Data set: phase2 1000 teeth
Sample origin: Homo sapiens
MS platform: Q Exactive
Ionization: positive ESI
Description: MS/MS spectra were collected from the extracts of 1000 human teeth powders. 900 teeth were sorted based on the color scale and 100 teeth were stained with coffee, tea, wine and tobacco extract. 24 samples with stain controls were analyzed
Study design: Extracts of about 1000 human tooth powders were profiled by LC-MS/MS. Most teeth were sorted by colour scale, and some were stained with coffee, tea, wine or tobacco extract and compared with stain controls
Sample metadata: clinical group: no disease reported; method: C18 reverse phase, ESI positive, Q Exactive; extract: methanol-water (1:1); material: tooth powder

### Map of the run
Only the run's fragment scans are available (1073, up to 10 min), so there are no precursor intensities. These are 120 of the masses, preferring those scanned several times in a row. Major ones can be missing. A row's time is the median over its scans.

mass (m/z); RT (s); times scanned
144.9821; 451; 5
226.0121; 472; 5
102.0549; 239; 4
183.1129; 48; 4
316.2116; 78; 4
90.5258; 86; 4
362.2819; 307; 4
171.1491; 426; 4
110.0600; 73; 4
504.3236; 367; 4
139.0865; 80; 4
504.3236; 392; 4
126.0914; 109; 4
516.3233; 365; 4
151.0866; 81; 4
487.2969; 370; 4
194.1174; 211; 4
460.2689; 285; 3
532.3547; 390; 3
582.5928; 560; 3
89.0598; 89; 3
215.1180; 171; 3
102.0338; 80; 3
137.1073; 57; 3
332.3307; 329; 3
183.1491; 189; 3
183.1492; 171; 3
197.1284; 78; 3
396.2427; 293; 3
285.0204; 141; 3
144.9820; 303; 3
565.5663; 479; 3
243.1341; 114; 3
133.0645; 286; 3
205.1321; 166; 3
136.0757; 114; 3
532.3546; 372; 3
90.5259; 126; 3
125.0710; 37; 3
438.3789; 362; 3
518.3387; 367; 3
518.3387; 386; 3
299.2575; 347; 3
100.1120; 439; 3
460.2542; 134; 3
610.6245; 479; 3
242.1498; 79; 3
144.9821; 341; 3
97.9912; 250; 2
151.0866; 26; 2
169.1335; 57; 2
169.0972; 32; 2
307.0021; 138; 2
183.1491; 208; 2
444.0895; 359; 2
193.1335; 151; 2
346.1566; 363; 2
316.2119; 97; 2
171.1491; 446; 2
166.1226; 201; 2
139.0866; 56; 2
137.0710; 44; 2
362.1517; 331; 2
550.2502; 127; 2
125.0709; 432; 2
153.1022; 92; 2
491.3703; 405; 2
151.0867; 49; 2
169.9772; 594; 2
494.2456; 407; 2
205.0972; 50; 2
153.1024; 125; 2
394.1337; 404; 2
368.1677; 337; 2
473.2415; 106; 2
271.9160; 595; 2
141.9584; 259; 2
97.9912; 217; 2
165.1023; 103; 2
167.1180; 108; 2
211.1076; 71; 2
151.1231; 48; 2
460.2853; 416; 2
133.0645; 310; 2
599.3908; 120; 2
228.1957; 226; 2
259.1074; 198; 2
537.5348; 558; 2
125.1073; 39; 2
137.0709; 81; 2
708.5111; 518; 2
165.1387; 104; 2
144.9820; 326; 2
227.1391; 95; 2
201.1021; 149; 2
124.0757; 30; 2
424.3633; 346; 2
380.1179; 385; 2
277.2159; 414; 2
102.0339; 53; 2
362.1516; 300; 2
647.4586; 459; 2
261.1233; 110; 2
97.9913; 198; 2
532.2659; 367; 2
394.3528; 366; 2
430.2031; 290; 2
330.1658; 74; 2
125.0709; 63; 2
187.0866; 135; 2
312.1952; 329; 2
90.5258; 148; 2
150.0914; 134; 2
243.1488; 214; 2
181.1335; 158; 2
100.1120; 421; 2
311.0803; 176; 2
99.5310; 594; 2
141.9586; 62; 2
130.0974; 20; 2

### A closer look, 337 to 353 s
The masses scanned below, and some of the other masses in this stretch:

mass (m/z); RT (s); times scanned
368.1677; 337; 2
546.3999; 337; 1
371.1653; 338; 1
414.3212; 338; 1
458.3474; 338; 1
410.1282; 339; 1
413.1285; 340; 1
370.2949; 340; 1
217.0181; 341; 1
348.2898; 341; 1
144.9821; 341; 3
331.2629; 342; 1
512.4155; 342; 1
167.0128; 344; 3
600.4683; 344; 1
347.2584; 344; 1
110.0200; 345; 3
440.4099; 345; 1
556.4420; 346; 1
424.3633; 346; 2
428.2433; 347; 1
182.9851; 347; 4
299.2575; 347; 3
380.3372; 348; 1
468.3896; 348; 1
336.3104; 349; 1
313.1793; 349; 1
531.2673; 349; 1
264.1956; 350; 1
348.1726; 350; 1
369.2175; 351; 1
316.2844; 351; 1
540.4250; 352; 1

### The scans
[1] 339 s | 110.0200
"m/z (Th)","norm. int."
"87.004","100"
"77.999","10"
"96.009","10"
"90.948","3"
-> Likely inorganic or metal-containing ion.

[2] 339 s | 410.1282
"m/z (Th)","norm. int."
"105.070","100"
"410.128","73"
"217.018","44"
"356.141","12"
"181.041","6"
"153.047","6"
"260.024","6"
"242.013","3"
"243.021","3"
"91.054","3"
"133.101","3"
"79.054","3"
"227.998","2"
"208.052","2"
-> Ion C21H26Cl2NO3+, likely [M+H]+ of C21H25Cl2NO3; structure open.
Peak formulas, by exact mass: 105.070 C8H9+; 153.047 C9H10Cl+; 181.041 C10H10ClO+; 217.018 C10H11Cl2O+ (loss of C11H15NO2); 260.024 C11H12Cl2NO2+ (loss of C10H14O); 356.141 C21H23ClNO2+; 410.128 precursor

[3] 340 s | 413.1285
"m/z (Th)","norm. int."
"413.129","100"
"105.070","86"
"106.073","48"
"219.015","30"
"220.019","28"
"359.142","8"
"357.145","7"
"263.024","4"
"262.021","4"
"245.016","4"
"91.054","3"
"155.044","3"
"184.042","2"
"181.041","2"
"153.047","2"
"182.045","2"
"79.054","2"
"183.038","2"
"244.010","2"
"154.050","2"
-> Small ions: 105.070 C8H9+. No formula scored well. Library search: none.

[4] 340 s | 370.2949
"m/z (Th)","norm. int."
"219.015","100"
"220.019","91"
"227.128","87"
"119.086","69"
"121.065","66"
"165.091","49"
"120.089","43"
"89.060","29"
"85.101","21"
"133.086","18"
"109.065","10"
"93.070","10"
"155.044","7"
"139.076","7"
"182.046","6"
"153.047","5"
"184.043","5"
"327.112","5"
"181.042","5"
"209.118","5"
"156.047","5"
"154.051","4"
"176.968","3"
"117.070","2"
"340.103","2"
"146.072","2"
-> Ion C21H40NO4+, likely [M+NH4]+ of C21H36O4; structure open.
Structure candidates for C21H36O4 [M+NH4]+, most likely first: CCCCCCC(C)(C)c1ccc(OCCOCCOCCO)cc1: 13%; 2-[2-[2-(4-nonylphenoxy)ethoxy]ethoxy]ethanol, CCCCCCCCCc1ccc(OCCOCCOCCO)cc1: 6%; other: 81%
Peak formulas, by exact mass: 85.101 C6H13+; 93.070 C7H9+; 109.065 C7H9O+; 119.086 C9H11+; 121.065 C8H9O+; 139.076 C8H11O2+; 165.091 C10H13O2+; 227.128 C12H19O4+ (loss of C9H21N)

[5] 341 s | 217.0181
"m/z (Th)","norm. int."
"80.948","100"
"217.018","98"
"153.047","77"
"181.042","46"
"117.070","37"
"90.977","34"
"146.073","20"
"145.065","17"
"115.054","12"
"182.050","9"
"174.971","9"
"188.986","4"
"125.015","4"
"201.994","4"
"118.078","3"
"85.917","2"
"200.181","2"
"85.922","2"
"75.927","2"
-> Tentative composition C10H11Cl2O+.
Peak formulas, by exact mass: 115.054 C9H7+; 117.070 C9H9+ (loss of CH2Cl2O); 153.047 C9H10Cl+ (loss of CHClO); 174.971 C7H5Cl2O+ (loss of C3H6); 181.042 C10H10ClO+ (loss of HCl); 188.986 C8H7Cl2O+ (loss of C2H4); 217.018 precursor

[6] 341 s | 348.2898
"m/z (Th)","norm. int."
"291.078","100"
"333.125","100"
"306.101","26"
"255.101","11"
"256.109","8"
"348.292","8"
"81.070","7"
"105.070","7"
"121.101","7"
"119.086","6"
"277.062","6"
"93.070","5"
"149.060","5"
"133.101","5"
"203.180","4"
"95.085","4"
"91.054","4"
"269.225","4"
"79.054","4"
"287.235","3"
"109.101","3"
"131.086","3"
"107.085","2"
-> Composition C22H38NO2+; not identified further. This scan alone may not settle the call. Much of the strong signal is not assigned to this ion.

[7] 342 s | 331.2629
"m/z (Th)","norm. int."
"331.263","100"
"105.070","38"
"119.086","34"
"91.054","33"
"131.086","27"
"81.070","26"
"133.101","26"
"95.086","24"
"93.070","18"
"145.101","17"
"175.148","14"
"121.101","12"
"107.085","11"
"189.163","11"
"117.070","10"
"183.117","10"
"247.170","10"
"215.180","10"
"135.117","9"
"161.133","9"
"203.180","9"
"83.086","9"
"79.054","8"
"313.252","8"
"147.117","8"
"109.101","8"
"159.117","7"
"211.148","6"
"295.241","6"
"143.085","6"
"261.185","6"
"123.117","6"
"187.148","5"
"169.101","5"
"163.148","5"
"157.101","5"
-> Ion C22H35O2+, likely [M+H]+ of C22H34O2; structure open. Class: Fatty Acyls.
Peak formulas, by exact mass: 79.054 C6H7+; 81.070 C6H9+; 83.086 C6H11+; 91.054 C7H7+; 93.070 C7H9+; 95.086 C7H11+; 105.070 C8H9+; 107.085 C8H11+; 109.101 C8H13+; 117.070 C9H9+; 119.086 C9H11+; 121.101 C9H13+; 123.117 C9H15+; 131.086 C10H11+; 133.101 C10H13+ (loss of C12H22O2); 135.117 C10H15+ (loss of C12H20O2); 143.085 C11H11+ (loss of C11H24O2); 145.101 C11H13+ (loss of C11H22O2); 147.117 C11H15+ (loss of C11H20O2); 157.101 C12H13+ (loss of C10H22O2); 159.117 C12H15+ (loss of C10H20O2); 161.133 C12H17+ (loss of C10H18O2); 163.148 C12H19+ (loss of C10H16O2); 169.101 C13H13+; 175.148 C13H19+ (loss of C9H16O2); 187.148 C14H19+ (loss of C8H16O2); 189.163 C14H21+ (loss of C8H14O2); 203.180 C15H23+ (loss of C7H12O2); 215.180 C16H23+ (loss of C6H12O2); 247.170 C16H23O2+ (loss of C6H12); 261.185 C17H25O2+ (loss of C5H10); 295.241 C22H31+ (loss of 2 H2O); 313.252 C22H33O+ (loss of H2O); 331.263 precursor

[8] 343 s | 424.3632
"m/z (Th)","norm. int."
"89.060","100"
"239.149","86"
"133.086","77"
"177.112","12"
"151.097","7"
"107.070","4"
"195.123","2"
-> [M+NH4]+ of C22H46O6; probably Laureth-5, CCCCCCCCCCCCOCCOCCOCCOCCOCCO or a near isomer.
Structure candidates for C22H46O6 [M+NH4]+, most likely first: Laureth-5, CCCCCCCCCCCCOCCOCCOCCOCCOCCO: 49%; CCCCCCCCCCC(C)OCCOCCOCCOCCOCCO: 17%; CCCCCCCCCC(CC)OCCOCCOCCOCCOCCO: 9%; CCCCCCCC(CCCC)OCCOCCOCCOCCOCCO: 4%; other: 21%
Peak formulas, by exact mass: 107.070 C4H11O3+; 151.097 C6H15O4+; 239.149 C10H23O6+ (loss of C12H27N)

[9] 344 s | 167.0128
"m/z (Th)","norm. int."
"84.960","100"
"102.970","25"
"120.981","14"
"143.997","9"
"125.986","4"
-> Likely inorganic or metal-containing ion.

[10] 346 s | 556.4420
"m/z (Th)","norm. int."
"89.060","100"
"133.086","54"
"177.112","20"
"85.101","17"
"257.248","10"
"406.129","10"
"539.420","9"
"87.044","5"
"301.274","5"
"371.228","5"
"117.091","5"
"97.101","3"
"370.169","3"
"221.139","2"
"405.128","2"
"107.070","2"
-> [M+NH4]+ of C28H58O9; a weak lead is Octaethylene glycol monododecyl ether, CCCCCCCCCCCCOCCOCCOCCOCCOCCOCCOCCOCCO or something close to it.
Peak formulas, by exact mass: 85.101 C6H13+; 87.044 C4H7O2+; 89.060 C4H9O2+; 117.091 C6H13O2+; 133.086 C6H13O3+; 177.112 C8H17O4+; 257.248 C16H33O2+; 301.274 C18H37O3+; 371.228 C16H35O9+ (loss of C12H27N)

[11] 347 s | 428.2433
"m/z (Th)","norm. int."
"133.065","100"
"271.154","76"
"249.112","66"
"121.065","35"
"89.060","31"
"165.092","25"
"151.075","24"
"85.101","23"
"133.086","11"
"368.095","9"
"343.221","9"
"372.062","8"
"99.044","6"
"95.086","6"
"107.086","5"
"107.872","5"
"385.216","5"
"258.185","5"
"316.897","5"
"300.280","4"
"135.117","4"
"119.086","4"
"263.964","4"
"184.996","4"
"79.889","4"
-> Tentative composition C25H34NO5+.
Peak formulas, by exact mass: 85.101 C6H13+; 95.086 C7H11+; 99.044 C5H7O2+; 107.086 C8H11+; 119.086 C9H11+; 121.065 C8H9O+; 133.065 C9H9O+; 135.117 C10H15+; 151.075 C9H11O2+; 165.092 C10H13O2+; 249.112 C14H17O4+ (loss of C11H17NO); 258.185 C17H24NO+ (loss of C8H10O4); 271.154 C14H23O5+ (loss of C11H11N)

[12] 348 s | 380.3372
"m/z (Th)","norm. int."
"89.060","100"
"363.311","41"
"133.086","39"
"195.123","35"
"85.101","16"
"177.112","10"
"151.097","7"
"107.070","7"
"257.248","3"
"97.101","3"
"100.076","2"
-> [M+NH4]+ of C20H42O5; probably 3,6,9,12-Tetraoxatetracosan-1-ol, CCCCCCCCCCCCOCCOCCOCCOCCO or a near isomer.
Peak formulas, by exact mass: 85.101 C6H13+; 107.070 C4H11O3+; 151.097 C6H15O4+; 195.123 C8H19O5+ (loss of C12H27N); 363.311 C20H43O5+ (loss of NH3)

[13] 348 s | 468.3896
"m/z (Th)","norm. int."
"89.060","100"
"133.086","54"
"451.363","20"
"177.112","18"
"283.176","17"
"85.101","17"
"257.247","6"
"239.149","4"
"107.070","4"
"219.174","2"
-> Ion C24H54NO7+, likely [M+NH4]+ of C24H50O7; structure open.
Structure candidates for C24H50O7 [M+NH4]+, most likely first: Hexaethylene glycol monododecyl ether, CCCCCCCCCCCCOCCOCCOCCOCCOCCOCCO: 38%; CCCCCCCCCCC(C)OCCOCCOCCOCCOCCOCCO (in silico): 5%; other: 57%
Peak formulas, by exact mass: 85.101 C6H13+; 257.247 C16H33O2+; 283.176 C12H27O7+ (loss of C12H27N); 451.363 C24H51O7+ (loss of NH3)

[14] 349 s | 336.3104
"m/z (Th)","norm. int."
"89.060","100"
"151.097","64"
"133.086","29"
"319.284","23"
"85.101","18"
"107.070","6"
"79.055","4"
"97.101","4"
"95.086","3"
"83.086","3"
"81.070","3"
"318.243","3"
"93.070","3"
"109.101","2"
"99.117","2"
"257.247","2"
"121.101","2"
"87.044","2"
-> [M+NH4]+ of C18H38O4; probably Triethylene Glycol Monododecyl Ether, CCCCCCCCCCCCOCCOCCOCCO or a near isomer.
Peak formulas, by exact mass: 85.101 C6H13+; 107.070 C4H11O3+; 151.097 C6H15O4+ (loss of C12H27N); 319.284 C18H39O4+ (loss of NH3)

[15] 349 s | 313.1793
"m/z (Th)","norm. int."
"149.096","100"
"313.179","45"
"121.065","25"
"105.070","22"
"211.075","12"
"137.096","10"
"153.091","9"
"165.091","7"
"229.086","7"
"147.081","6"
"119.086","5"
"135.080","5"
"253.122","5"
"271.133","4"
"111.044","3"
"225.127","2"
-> Tentative composition C20H25O3+.
Peak formulas, by exact mass: 105.070 C8H9+; 119.086 C9H11+ (loss of C11H14O3); 121.065 C8H9O+ (loss of C12H16O2); 135.080 C9H11O+ (loss of C11H14O2); 137.096 C9H13O+ (loss of C11H12O2); 147.081 C10H11O+ (loss of C10H14O2); 149.096 C10H13O+ (loss of C10H12O2); 153.091 C9H13O2+ (loss of C11H12O); 165.091 C10H13O2+ (loss of C10H12O); 211.075 C14H11O2+ (loss of C6H14O); 229.086 C14H13O3+ (loss of C6H12); 253.122 C17H17O2+ (loss of C3H8O); 271.133 C17H19O3+ (loss of C3H6); 313.179 precursor

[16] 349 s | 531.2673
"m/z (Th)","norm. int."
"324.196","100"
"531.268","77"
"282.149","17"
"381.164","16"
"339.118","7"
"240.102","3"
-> Formula candidates: C26H40N2NaO8+ 0.35; C32H39N2O3S+ 0.17. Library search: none.

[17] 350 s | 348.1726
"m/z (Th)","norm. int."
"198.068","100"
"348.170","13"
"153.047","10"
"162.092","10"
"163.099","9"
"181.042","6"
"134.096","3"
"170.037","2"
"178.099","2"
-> Ion C20H27ClNO2+, likely [M+H]+ of C20H26ClNO2; structure open.
Peak formulas, by exact mass: 153.047 C9H10Cl+ (loss of C11H17NO2); 162.092 C10H12NO+ (loss of C10H15ClO); 181.042 C10H10ClO+ (loss of C10H17NO); 198.068 C10H13ClNO+ (loss of C10H14O); 348.170 precursor

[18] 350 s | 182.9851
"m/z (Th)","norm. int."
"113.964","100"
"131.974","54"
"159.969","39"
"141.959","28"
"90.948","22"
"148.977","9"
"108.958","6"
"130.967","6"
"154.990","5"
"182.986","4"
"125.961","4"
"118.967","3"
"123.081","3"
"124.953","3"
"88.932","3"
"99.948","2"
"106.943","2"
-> Likely inorganic or metal-containing ion.

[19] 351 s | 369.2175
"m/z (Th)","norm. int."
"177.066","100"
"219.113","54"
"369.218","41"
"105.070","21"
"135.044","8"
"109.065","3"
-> Ion C22H29N2O3+, likely [M+H]+ of C22H28N2O3; structure open.
Peak formulas, by exact mass: 105.070 C8H9+; 135.044 C8H7O2+; 177.066 C9H9N2O2+ (loss of C13H20O); 219.113 C12H15N2O2+ (loss of C10H14O); 369.218 precursor

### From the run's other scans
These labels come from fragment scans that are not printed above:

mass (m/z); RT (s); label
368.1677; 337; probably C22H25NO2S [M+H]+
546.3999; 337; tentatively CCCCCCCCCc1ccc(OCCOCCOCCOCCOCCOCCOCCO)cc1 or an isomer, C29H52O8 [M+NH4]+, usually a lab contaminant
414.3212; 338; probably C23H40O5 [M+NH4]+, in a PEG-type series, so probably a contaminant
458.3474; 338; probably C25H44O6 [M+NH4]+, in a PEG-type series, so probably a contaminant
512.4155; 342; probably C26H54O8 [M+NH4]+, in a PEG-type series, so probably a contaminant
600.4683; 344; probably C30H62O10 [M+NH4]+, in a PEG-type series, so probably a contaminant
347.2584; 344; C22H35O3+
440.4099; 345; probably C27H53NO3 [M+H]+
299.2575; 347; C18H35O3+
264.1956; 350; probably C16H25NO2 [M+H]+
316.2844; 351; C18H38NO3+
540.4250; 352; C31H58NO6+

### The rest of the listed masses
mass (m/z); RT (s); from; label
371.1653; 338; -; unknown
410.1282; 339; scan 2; probably C21H25Cl2NO3 [M+H]+
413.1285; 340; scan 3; unknown
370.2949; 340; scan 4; probably C21H36O4 [M+NH4]+, in a PEG-type series, so probably a contaminant
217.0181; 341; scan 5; tentatively C10H11Cl2O+
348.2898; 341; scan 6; probably C22H38NO2+ (the spectrum may be mixed)
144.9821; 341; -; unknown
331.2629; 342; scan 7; probably C22H34O2 [M+H]+
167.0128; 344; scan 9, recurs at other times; probably an inorganic or metal-containing ion (perhaps background, or a peak's tail)
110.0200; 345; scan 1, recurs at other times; probably an inorganic or metal-containing ion (perhaps background, or a peak's tail)
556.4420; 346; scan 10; tentatively Octaethylene glycol monododecyl ether or an isomer, C28H58O9 [M+NH4]+, usually a lab contaminant
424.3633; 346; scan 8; likely Laureth-5 or an isomer, C22H46O6 [M+NH4]+, usually a lab contaminant
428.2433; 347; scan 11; tentatively C25H34NO5+
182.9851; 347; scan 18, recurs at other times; probably an inorganic or metal-containing ion (perhaps background, or a peak's tail)
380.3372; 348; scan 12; likely 3,6,9,12-Tetraoxatetracosan-1-ol or an isomer, C20H42O5 [M+NH4]+, usually a lab contaminant
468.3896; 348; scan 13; probably C24H50O7 [M+NH4]+, in a PEG-type series, so probably a contaminant
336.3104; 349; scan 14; likely Triethylene Glycol Monododecyl Ether or an isomer, C18H38O4 [M+NH4]+, usually a lab contaminant
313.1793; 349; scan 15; tentatively C20H25O3+
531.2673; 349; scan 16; unknown
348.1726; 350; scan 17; probably C20H26ClNO2 [M+H]+
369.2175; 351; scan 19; probably C22H28N2O3 [M+H]+